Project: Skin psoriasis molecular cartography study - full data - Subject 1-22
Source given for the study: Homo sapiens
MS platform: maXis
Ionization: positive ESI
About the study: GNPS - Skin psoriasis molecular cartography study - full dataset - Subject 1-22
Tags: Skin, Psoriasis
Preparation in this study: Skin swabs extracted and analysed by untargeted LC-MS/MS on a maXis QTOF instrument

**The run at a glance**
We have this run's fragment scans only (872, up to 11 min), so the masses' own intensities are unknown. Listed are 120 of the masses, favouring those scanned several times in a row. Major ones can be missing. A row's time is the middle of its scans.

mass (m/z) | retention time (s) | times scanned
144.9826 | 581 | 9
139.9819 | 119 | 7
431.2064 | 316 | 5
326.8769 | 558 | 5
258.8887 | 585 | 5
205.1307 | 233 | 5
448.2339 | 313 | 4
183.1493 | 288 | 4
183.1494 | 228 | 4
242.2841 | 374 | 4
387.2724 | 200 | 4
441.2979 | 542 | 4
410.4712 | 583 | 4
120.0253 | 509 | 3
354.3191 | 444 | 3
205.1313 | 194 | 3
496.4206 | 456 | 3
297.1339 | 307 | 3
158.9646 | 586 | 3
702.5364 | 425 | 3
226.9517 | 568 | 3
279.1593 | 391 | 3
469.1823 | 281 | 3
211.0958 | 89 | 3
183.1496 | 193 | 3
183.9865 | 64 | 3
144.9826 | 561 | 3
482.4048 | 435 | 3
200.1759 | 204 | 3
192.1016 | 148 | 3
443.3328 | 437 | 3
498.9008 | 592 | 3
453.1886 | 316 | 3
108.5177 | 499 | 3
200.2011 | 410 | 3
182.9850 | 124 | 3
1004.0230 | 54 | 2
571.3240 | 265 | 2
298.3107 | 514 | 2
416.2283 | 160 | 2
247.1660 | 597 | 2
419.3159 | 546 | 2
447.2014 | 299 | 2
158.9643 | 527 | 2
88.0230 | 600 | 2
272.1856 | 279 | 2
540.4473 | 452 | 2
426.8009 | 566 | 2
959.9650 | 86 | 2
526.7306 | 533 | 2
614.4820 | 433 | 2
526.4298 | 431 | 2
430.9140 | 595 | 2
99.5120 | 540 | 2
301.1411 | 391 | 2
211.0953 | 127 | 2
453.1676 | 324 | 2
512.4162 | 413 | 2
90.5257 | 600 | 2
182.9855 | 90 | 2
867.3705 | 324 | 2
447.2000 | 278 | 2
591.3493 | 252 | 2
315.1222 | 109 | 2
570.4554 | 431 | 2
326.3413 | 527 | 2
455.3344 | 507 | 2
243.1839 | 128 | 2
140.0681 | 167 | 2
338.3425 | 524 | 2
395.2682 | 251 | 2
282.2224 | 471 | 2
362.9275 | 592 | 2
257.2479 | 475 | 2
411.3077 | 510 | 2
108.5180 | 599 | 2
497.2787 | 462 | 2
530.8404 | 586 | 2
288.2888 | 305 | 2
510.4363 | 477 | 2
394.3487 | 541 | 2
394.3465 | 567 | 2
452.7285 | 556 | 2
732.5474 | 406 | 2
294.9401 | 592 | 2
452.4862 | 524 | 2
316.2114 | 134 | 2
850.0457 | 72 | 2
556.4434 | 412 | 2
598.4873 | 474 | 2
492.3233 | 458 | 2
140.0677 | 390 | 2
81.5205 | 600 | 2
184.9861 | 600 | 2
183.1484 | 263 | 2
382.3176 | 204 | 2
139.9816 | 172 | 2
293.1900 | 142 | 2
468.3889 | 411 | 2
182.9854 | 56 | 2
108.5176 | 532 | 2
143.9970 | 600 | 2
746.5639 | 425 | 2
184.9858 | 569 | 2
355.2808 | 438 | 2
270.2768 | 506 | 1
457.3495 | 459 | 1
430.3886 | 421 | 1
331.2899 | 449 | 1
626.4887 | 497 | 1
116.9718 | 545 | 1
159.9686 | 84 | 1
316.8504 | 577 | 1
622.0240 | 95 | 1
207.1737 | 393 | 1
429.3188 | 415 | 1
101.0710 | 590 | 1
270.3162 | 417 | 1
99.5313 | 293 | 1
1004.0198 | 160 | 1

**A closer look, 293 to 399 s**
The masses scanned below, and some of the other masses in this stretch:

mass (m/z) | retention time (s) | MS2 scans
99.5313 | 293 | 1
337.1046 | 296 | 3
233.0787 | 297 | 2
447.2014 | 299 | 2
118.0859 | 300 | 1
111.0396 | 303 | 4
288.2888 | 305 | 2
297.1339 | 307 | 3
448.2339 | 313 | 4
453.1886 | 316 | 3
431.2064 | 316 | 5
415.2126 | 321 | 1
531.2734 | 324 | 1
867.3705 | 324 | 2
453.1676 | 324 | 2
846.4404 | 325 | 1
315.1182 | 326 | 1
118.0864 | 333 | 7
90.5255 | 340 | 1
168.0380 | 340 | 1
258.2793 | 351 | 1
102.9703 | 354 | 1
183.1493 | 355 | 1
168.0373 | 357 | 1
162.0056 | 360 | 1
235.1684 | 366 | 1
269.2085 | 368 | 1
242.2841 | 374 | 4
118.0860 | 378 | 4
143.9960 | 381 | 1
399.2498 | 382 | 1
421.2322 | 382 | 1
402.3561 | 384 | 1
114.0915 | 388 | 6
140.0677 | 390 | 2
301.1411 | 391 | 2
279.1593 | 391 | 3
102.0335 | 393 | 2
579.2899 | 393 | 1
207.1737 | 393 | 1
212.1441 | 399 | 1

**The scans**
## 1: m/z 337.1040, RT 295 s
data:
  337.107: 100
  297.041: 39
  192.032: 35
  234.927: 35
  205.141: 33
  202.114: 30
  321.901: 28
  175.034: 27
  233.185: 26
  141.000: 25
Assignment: Tentative composition C18H18NaO5+. Another ion of the same compound would help confirm this. Much of the strong signal is not assigned to this ion.

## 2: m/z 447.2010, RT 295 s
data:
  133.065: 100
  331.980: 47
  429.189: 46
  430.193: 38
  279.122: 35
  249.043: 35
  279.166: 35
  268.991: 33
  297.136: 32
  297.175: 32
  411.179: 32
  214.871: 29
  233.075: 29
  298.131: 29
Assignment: Tentative composition C24H31O8+. Much of the strong signal is not assigned to this ion.

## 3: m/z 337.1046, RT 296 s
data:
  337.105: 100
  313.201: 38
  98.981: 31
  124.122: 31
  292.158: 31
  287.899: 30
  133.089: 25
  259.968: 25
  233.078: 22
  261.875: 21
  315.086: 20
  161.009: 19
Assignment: Tentative composition C18H18NaO5+. Another ion of the same compound would help confirm this.

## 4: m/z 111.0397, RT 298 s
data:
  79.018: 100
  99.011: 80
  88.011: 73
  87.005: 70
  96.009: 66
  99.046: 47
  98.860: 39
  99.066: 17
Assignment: No formula scored well. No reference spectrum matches.

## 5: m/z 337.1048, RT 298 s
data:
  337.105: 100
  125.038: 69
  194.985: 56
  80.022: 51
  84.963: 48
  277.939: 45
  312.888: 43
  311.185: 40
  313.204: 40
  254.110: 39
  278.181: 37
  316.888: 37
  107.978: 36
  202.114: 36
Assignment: Ion formula C18H18NaO5+; adduct and structure open. Another ion of the same compound would help confirm this. Much of the strong signal is not assigned to this ion.

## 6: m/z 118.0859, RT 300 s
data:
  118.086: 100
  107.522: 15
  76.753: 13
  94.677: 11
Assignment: Tentative composition C5H12NO2+. A better scan would help confirm this.

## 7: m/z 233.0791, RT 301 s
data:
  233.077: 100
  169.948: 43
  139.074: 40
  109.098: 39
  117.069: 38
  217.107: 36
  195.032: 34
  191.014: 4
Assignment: Tentative composition C11H14NaO4+. A better scan would help confirm this.

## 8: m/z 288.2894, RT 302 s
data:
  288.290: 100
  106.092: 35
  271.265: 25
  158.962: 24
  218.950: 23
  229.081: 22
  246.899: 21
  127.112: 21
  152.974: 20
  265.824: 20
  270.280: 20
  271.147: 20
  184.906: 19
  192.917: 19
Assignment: Tentative composition C17H38NO2+. Much of the strong signal is not assigned to this ion.

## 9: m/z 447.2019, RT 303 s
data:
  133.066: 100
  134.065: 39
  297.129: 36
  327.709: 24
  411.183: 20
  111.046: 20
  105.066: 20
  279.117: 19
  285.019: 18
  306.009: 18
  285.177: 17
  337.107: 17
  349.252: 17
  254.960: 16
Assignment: Tentative composition C24H31O8+. Much of the strong signal is not assigned to this ion.

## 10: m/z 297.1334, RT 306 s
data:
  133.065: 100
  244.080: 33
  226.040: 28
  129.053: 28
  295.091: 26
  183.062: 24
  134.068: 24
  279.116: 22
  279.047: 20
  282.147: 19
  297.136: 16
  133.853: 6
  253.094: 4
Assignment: Tentative composition C15H21O6+. May be an in-source fragment. Much of the strong signal is not assigned to this ion.

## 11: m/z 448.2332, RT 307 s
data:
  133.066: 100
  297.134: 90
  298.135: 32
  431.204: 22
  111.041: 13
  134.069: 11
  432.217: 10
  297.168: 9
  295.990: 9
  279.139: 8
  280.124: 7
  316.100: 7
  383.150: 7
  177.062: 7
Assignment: Tentative composition C24H34NO7+. Another ion of the same compound would help confirm this. Estimated probability 0.73.
Peak assignments:
  133.066: C9H9O+
  297.134: C15H21O6+
  297.168: C16H25O5+
  431.204: C24H31O7+ loss of NH3
  432.217: C24H32O7+•

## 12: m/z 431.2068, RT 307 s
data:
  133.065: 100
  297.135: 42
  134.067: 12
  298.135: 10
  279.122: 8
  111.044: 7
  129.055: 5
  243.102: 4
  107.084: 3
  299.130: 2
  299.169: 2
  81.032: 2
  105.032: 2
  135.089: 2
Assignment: Likely formula C24H30O7 ([M+H]+, ion C24H31O7+). Estimated probability 0.87. Likely class: Benzene and substituted derivatives.
Peak assignments:
  111.044: C6H7O2+
  129.055: C6H9O3+
  133.065: C9H9O+
  279.122: C15H19O5+
  297.135: C15H21O6+

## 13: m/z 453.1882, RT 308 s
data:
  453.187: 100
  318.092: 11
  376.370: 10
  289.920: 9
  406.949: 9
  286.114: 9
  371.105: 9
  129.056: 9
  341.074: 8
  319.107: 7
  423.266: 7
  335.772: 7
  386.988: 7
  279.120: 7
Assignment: Elutes with scan 12, and the two masses fit one molecule, C24H30O7, as [M+H]+ there and [M+Na]+ here. So this ion is probably C24H30NaO7+.

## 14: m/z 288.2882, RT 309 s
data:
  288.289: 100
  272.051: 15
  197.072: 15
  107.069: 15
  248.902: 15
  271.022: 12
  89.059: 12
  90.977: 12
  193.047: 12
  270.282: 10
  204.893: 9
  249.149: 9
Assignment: Tentative composition C17H38NO2+. A better scan would help confirm this.

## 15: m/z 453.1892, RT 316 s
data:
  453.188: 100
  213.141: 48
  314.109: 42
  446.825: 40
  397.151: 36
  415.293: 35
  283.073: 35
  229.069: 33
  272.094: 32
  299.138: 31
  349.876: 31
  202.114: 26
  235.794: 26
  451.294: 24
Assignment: Comes out with scan 12, and the two masses fit one molecule, C24H30O7, as [M+H]+ there and [M+Na]+ here. That would make the ion C24H30NaO7+.

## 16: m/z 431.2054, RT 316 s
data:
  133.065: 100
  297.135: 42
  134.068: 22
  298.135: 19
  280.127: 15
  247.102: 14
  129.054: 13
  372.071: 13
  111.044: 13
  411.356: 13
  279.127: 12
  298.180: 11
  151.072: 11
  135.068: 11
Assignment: Tentative composition C24H31O7+.

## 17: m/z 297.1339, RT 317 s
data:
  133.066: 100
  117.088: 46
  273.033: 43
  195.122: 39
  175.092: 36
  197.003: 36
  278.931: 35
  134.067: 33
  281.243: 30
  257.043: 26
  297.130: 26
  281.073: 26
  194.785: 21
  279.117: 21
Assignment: Tentative composition C15H21O6+. May be an in-source fragment. Much of the strong signal is not assigned to this ion.

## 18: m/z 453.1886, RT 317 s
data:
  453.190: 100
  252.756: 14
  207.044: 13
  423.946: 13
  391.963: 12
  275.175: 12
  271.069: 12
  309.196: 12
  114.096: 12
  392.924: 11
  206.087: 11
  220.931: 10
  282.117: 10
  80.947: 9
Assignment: Appears at about the same time as scan 12, and the two masses fit one molecule, C24H30O7, as [M+H]+ there and [M+Na]+ here. So this ion is probably C24H30NaO7+.

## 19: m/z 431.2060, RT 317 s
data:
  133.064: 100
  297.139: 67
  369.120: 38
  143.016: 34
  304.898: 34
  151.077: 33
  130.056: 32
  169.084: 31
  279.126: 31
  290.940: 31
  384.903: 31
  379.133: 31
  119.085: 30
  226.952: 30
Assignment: Tentative composition C24H31O7+. Much of the strong signal is not assigned to this ion.

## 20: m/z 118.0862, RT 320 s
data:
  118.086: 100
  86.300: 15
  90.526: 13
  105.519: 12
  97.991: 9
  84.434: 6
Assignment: Tentative composition C5H12NO2+. A better scan would help confirm this.

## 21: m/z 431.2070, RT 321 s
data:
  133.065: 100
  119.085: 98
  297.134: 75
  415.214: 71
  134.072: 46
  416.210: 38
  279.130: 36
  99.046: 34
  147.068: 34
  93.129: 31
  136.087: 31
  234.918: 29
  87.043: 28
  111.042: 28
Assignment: Tentative composition C24H31O7+. Much of the strong signal is not assigned to this ion.

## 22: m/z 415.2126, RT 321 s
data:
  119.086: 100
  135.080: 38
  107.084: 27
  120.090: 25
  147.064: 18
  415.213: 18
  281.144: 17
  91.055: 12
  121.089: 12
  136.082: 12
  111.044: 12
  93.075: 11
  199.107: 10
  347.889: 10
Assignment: Likely formula C24H30O6 ([M+H]+, ion C24H31O6+). Estimated probability 0.78.
Peak assignments:
  91.055: C7H7+
  107.084: C8H11+
  111.044: C6H7O2+
  119.086: C9H11+
  135.080: C9H11O+
  147.064: C6H11O4+
  415.213: C24H31O6+ (precursor)

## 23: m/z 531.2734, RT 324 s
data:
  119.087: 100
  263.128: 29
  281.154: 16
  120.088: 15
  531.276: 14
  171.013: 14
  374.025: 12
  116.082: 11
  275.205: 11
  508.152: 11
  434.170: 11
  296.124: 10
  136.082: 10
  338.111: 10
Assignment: No formula scored well. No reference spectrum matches.

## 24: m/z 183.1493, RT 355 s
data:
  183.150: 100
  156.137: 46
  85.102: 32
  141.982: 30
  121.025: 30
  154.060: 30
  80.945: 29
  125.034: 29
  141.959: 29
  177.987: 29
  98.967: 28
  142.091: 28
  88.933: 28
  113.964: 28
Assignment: Tentative composition C10H19N2O+. The call may need more than this one scan. Much of the strong signal is not assigned to this ion.

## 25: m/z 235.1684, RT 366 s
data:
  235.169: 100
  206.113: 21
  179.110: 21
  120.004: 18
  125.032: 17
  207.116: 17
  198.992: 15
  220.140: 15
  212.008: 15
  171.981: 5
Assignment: Ion formula C15H23O2+; adduct and structure open. A better scan would help confirm this.

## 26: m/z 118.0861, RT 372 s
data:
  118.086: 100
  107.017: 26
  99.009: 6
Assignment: Tentative composition C5H12NO2+. A better scan would help confirm this.

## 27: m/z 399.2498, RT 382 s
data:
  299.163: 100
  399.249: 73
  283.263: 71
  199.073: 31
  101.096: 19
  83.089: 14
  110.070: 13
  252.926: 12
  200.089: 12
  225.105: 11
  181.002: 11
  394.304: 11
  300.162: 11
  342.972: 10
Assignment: [M+H]+ of C18H39O7P; best candidate, uncertain: Tri(butoxyethyl)phosphate, CCCCOCCOP(=O)(OCCOCCCC)OCCOCCCC.

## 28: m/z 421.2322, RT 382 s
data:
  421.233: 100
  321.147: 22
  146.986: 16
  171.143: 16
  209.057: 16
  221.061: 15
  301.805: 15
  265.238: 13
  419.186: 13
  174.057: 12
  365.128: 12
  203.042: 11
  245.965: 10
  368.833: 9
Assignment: Elutes with scan 27, and together they fit one molecule, C18H39O7P, as [M+H]+ there and [M+Na]+ here. So this ion is probably C18H39NaO7P+.

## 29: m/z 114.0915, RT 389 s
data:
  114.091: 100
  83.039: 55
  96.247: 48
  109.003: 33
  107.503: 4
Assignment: Tentative composition C6H12NO+. A better scan would help confirm this. Much of the strong signal is not assigned to this ion.

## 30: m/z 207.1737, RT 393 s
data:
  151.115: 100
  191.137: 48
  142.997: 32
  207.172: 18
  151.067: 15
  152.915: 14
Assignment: Tentative composition C14H23O+. Much of the strong signal is not assigned to this ion.

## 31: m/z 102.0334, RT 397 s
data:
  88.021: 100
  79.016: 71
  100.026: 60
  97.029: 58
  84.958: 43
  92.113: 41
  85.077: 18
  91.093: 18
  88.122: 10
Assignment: No formula scored well. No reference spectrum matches.

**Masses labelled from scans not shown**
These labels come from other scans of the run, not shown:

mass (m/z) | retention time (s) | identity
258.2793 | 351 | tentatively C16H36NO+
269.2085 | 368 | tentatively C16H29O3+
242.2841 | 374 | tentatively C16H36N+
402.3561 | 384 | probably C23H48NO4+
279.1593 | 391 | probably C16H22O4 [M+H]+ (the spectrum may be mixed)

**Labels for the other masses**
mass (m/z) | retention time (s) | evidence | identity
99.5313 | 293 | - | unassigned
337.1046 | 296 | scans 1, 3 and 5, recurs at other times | tentatively C18H18NaO5+ (the spectrum may be mixed) (perhaps background, or a peak's tail)
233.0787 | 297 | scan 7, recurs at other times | tentatively C11H14NaO4+ (perhaps background, or a peak's tail)
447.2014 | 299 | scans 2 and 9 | tentatively C24H31O8+ (the spectrum may be mixed)
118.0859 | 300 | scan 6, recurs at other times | tentatively C5H12NO2+ (perhaps background, or a peak's tail)
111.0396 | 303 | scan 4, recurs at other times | unassigned (perhaps background, or a peak's tail)
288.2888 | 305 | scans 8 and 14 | tentatively C17H38NO2+ (the spectrum may be mixed)
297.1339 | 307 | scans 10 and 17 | tentatively C15H21O6+ (the spectrum may be mixed)
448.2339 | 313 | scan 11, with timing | probably [M+NH4]+ of the molecule that gives 431.2064 (C24H30O7)
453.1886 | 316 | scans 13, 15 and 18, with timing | probably [M+Na]+ of the molecule that gives 431.2064 (C24H30O7)
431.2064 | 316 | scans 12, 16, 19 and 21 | probably C24H30O7 [M+H]+
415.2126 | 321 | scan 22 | probably C24H30O6 [M+H]+
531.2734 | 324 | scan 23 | unassigned
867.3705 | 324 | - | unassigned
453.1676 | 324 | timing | probably [M+K]+ of the molecule that gives 415.2126 (C24H30O6)
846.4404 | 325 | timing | probably [2M+NH4]+ of the molecule that gives 415.2126 (C24H30O6)
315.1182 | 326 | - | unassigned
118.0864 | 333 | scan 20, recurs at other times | tentatively C5H12NO2+ (perhaps background, or a peak's tail)
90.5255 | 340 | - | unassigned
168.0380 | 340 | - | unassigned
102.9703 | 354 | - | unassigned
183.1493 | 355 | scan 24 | tentatively C10H19N2O+ (the spectrum may be mixed)
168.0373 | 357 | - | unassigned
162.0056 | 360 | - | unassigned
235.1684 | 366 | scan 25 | probably C15H23O2+
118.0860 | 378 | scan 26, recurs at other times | tentatively C5H12NO2+ (perhaps background, or a peak's tail)
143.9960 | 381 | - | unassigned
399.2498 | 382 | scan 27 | tentatively Tri(butoxyethyl)phosphate, C18H39O7P [M+H]+, usually a lab contaminant
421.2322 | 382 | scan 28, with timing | probably [M+Na]+ of the molecule that gives 399.2498 (tentatively Tri(butoxyethyl)phosphate), usually a lab contaminant
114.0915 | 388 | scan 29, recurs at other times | tentatively C6H12NO+ (the spectrum may be mixed) (perhaps background, or a peak's tail)
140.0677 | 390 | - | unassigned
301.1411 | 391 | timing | probably [M+Na]+ of the molecule that gives 279.1593 (C16H22O4)
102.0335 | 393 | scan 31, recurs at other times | unassigned (perhaps background, or a peak's tail)
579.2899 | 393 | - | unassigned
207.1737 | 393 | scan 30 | tentatively C14H23O+ (the spectrum may be mixed)
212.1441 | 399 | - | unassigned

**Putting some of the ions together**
- At 316 s, 3 masses probably come from one molecule, C24H30O7: 431.2064 [M+H]+, 453.1886 [M+Na]+ and 448.2339 [M+NH4]+.
- At 321 s, 3 masses probably come from one molecule, C24H30O6: 415.2126 [M+H]+, 453.1676 [M+K]+ and 846.4404 [2M+NH4]+.
- At 382 s, 2 masses probably come from one molecule, tentatively Tri(butoxyethyl)phosphate (C18H39O7P), usually a lab contaminant: 399.2498 [M+H]+ and 421.2322 [M+Na]+.
- At 391 s, 2 masses probably come from one molecule, C16H22O4: 279.1593 [M+H]+ and 301.1411 [M+Na]+.